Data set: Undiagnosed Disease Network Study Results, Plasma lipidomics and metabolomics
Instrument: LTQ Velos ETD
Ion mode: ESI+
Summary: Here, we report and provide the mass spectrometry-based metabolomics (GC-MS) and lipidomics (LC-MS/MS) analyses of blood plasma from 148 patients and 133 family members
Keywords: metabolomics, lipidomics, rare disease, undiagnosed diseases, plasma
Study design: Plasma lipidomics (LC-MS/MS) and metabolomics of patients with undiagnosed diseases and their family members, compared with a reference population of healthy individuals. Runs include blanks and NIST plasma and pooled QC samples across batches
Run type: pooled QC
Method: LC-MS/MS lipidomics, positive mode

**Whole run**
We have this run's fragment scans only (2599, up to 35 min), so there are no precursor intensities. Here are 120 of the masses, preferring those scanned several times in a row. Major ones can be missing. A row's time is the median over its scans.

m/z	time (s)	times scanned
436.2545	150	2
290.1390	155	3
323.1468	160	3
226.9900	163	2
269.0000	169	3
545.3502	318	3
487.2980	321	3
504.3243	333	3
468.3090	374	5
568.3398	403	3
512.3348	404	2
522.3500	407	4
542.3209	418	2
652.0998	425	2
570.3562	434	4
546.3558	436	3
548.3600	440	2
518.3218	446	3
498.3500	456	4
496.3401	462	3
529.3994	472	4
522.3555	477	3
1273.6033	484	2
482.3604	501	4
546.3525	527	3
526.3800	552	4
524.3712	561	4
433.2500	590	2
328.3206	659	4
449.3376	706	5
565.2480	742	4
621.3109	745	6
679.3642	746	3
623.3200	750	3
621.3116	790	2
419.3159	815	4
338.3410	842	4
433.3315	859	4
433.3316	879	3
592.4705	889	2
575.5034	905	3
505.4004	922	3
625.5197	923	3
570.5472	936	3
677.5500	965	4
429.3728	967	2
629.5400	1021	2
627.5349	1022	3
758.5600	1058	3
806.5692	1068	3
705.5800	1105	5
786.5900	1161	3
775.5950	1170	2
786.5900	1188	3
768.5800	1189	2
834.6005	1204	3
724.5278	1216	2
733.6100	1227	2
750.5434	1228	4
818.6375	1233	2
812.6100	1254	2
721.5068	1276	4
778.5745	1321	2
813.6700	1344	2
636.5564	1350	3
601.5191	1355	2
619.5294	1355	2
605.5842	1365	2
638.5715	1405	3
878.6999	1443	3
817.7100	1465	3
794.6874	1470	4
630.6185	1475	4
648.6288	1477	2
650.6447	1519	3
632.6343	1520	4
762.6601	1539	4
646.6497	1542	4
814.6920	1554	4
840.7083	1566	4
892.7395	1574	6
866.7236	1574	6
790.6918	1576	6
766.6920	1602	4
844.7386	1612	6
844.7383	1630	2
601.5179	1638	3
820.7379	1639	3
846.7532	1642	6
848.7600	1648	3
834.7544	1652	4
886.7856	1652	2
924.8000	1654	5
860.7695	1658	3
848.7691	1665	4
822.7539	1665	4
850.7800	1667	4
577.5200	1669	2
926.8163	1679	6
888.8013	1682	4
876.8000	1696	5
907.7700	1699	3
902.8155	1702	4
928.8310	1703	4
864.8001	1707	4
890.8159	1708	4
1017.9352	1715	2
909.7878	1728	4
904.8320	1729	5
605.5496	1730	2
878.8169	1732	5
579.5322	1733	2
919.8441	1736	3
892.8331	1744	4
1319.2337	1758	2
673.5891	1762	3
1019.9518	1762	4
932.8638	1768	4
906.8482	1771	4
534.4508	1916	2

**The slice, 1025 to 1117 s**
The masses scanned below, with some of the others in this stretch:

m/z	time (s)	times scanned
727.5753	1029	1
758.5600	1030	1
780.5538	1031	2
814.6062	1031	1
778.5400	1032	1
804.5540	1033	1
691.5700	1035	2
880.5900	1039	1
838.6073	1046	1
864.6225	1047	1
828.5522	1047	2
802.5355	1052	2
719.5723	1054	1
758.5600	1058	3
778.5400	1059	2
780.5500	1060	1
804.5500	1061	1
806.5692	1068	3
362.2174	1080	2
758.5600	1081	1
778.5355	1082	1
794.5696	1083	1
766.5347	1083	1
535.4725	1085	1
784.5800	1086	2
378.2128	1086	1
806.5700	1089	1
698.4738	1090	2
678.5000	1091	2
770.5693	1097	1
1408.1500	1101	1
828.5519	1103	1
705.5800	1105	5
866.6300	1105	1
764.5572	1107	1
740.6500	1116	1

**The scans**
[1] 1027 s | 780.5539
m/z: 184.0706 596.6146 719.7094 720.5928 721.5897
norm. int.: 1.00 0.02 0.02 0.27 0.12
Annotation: Ion formula probably C44H79NO8P+. This scan alone may not settle the call.

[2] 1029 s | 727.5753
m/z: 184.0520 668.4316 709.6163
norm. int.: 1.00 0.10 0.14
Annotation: C41H80N2O6P+; most likely C41H79N2O6P as [M+H]+. No structure assigned. This scan alone may not settle the call. (p = 0.79)

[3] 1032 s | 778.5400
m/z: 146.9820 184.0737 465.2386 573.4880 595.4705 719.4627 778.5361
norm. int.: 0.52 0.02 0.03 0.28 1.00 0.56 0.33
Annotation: Ion formula probably C42H78NNaO8P+. (p = 0.51). Likely class: Glycerophospholipids.
Peak assignments: 146.9820 C2H5NaO4P+; 719.4627 C39H69NaO8P+; 778.5361 C42H78NNaO8P+ (precursor)

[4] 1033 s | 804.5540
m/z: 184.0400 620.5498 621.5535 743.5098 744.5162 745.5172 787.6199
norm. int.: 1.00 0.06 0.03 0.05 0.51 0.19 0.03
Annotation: Ion formula probably C44H80NNaO8P+. This scan alone may not settle the call. (p = 0.62).
Peak assignments: 184.0400 C11H6NO2+

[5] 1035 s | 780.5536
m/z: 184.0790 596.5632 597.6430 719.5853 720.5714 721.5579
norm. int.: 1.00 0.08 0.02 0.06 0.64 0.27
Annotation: Ion formula probably C44H79NO8P+. This scan alone may not settle the call.

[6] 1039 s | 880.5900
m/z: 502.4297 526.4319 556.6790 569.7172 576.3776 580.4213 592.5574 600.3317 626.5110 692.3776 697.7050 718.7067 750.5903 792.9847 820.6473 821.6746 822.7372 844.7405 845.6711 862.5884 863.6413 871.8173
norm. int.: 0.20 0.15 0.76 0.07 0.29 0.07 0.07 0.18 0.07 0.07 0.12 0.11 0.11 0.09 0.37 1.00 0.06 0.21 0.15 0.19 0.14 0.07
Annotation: Ion formula probably C45H87NO13P+. This scan alone may not settle the call. Much of the strong signal is not assigned to this ion.

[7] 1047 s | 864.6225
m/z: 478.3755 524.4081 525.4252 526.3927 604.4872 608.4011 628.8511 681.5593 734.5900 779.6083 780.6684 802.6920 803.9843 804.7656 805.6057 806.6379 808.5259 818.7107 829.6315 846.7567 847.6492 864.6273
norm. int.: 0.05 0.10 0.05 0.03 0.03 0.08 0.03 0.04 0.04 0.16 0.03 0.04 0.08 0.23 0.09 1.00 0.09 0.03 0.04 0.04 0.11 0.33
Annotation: Ion formula probably C46H90NO11S+. This scan alone may not settle the call. (p = 0.71).
Peak assignments: 478.3755 C25H52NO7+; 524.4081 C31H56O6+•; 608.4011 C30H58NO11+; 779.6083 C43H87O9S+; 806.6379 C44H88NO11+; 864.6273 C46H90NO11S+ (precursor)

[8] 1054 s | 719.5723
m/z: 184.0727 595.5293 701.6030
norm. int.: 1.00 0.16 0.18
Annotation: A weak lead: SM 34:1;O3, C39H79N2O7P, [M+H]+. This scan alone may not settle the call. (p = 0.70).
Peak assignments: 184.0727 C5H15NO4P+

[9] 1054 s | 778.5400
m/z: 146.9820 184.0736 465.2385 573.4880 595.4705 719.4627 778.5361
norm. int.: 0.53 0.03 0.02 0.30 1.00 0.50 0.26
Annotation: Ion formula probably C42H78NNaO8P+. (p = 0.51). Likely class: Glycerophospholipids.
Peak assignments: 146.9820 C2H5NaO4P+; 719.4627 C39H69NaO8P+; 778.5361 C42H78NNaO8P+ (precursor)

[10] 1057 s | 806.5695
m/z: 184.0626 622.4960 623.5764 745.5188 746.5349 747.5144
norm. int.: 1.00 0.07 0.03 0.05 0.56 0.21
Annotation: Ion formula probably C46H81NO8P+. This scan alone may not settle the call. Much of the strong signal is not assigned to this ion.

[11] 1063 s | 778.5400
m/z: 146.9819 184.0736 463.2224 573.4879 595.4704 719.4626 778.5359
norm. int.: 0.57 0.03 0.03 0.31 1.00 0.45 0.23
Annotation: Ion formula probably C42H78NNaO8P+. (p = 0.51). Likely class: Glycerophospholipids.
Peak assignments: 146.9819 C2H5NaO4P+; 719.4626 C39H69NaO8P+; 778.5359 C42H78NNaO8P+ (precursor)

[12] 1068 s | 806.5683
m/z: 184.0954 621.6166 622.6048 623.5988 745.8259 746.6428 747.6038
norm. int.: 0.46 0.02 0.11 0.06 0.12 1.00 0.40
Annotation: Ion formula probably C46H81NO8P+. This scan alone may not settle the call.

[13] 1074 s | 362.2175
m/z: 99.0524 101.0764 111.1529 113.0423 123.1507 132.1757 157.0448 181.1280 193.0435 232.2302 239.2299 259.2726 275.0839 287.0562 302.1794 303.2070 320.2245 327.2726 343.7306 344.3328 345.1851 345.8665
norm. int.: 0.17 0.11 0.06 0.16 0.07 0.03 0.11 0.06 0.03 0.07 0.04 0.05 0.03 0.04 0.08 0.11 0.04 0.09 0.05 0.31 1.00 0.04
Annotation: The ion is C17H32NO7+. This scan alone may not settle the call.

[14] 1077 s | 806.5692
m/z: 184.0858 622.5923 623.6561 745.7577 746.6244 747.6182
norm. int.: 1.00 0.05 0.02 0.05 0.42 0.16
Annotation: Ion formula probably C46H81NO8P+. (p = 0.86). Likely class: Glycerophospholipids.
Peak assignments: 622.5923 C43H76NO+

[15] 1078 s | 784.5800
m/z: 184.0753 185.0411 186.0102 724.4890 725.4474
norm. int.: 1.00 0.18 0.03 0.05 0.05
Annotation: A weak lead: PC 36:3, C44H82NO8P, [M+H]+. This scan alone may not settle the call. (p = 0.61).
Peak assignments: 184.0753 C12H10NO+

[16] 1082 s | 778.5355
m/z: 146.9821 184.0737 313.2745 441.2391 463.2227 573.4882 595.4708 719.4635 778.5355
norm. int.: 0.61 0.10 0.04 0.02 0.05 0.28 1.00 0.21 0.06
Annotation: Ion formula probably C42H78NNaO8P+. (p = 0.51). Likely class: Glycerophospholipids.
Peak assignments: 146.9821 C2H5NaO4P+; 463.2227 C23H37NaO6P+; 719.4635 C39H69NaO8P+; 778.5355 C42H78NNaO8P+ (precursor)

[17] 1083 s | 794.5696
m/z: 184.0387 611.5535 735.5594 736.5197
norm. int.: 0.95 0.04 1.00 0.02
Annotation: Ion formula probably C45H81NO8P+.
Peak assignments: 184.0387 C11H6NO2+; 735.5594 C43H78NO6P+•

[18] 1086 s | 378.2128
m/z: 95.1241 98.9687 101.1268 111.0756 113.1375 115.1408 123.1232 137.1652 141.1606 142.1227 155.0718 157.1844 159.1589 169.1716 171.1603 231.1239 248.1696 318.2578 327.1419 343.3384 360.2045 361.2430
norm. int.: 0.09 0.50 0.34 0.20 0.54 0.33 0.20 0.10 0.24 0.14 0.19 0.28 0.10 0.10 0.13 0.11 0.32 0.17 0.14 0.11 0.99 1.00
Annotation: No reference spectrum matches. No confident formula. Small ions: 171.1603 C8H19N4+, 142.1227 C8H16NO+.

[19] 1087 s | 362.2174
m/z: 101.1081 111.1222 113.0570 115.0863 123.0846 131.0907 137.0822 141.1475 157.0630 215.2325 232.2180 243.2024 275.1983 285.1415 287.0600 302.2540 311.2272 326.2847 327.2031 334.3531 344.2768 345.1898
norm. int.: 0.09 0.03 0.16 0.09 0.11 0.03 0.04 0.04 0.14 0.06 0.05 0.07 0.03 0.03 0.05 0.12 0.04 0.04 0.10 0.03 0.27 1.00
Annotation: C17H32NO7+; most likely C17H28O7 as [M+NH4]+. No structure assigned. This scan alone may not settle the call. (p = 0.75).
Peak assignments: 345.1898 C17H29O7+

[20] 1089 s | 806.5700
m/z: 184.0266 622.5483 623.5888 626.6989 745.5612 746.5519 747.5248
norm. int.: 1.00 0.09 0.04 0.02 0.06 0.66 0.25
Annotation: The ion is C46H81NO8P+. This scan alone may not settle the call.

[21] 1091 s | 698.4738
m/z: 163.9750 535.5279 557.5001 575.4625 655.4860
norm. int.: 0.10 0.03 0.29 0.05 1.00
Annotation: The ion is C36H70NNaO8P+. This scan alone may not settle the call. Much of the strong signal is not assigned to this ion.

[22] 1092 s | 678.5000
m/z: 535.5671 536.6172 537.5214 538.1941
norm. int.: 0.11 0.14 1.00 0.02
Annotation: Ion formula probably C44H69ClNO2+. This scan alone may not settle the call. Much of the strong signal is not assigned to this ion.

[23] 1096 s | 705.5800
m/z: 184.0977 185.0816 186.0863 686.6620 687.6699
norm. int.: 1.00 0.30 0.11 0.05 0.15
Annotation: Ion formula probably C40H82O7P+. This scan alone may not settle the call. Much of the strong signal is not assigned to this ion.

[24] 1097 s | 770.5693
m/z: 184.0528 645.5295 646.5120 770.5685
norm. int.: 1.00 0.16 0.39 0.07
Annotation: Ion formula probably C43H81NO8P+.
Peak assignments: 646.5120 C40H71O4P+•; 770.5685 C43H81NO8P+ (precursor)

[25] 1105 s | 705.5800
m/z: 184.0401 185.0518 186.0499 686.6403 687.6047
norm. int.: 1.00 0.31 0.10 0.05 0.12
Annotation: Ion formula probably C40H82O7P+. This scan alone may not settle the call. Much of the strong signal is not assigned to this ion.

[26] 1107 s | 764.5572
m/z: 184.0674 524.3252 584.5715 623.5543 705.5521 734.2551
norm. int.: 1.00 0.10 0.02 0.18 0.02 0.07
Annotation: Ion formula probably C44H79NO7P+. This scan alone may not settle the call. Much of the strong signal is not assigned to this ion.

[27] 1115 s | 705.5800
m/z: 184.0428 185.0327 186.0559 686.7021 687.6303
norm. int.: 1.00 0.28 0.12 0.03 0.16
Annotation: Ion formula probably C40H82O7P+. This scan alone may not settle the call.

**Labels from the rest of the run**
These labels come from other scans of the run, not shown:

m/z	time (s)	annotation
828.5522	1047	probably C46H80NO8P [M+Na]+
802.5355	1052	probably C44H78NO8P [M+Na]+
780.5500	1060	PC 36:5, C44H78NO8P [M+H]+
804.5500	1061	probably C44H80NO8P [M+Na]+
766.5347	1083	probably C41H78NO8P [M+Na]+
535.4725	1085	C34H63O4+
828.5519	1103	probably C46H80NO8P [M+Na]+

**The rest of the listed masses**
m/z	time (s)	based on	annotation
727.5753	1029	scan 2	probably C41H79N2O6P [M+H]+
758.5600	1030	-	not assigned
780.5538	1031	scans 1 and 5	tentatively C44H79NO8P+
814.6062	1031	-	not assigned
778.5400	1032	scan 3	tentatively C42H78NNaO8P+
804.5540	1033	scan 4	tentatively C44H80NNaO8P+
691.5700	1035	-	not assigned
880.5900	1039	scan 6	tentatively C45H87NO13P+ (the spectrum may be mixed)
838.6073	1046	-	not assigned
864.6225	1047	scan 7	tentatively C46H90NO11S+
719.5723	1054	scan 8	tentatively SM 34:1;O3, C39H79N2O7P [M+H]+
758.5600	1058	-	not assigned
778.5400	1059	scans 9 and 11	tentatively C42H78NNaO8P+
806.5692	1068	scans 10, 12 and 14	tentatively C46H81NO8P+ (the spectrum may be mixed)
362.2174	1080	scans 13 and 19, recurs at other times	probably C17H28O7 [M+NH4]+ (perhaps background, or a peak's tail)
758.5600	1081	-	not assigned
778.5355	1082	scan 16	tentatively C42H78NNaO8P+
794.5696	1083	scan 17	tentatively C45H81NO8P+
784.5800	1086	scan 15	tentatively PC 36:3, C44H82NO8P [M+H]+
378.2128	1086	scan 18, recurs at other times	not assigned (perhaps background, or a peak's tail)
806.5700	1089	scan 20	probably C46H81NO8P+
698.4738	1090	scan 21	probably C36H70NNaO8P+ (the spectrum may be mixed)
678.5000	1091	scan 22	tentatively C44H69ClNO2+ (the spectrum may be mixed)
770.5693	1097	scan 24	tentatively C43H81NO8P+
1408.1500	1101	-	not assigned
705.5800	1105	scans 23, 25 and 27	tentatively C40H82O7P+ (the spectrum may be mixed)
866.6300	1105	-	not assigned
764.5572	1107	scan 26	tentatively C44H79NO7P+ (the spectrum may be mixed)
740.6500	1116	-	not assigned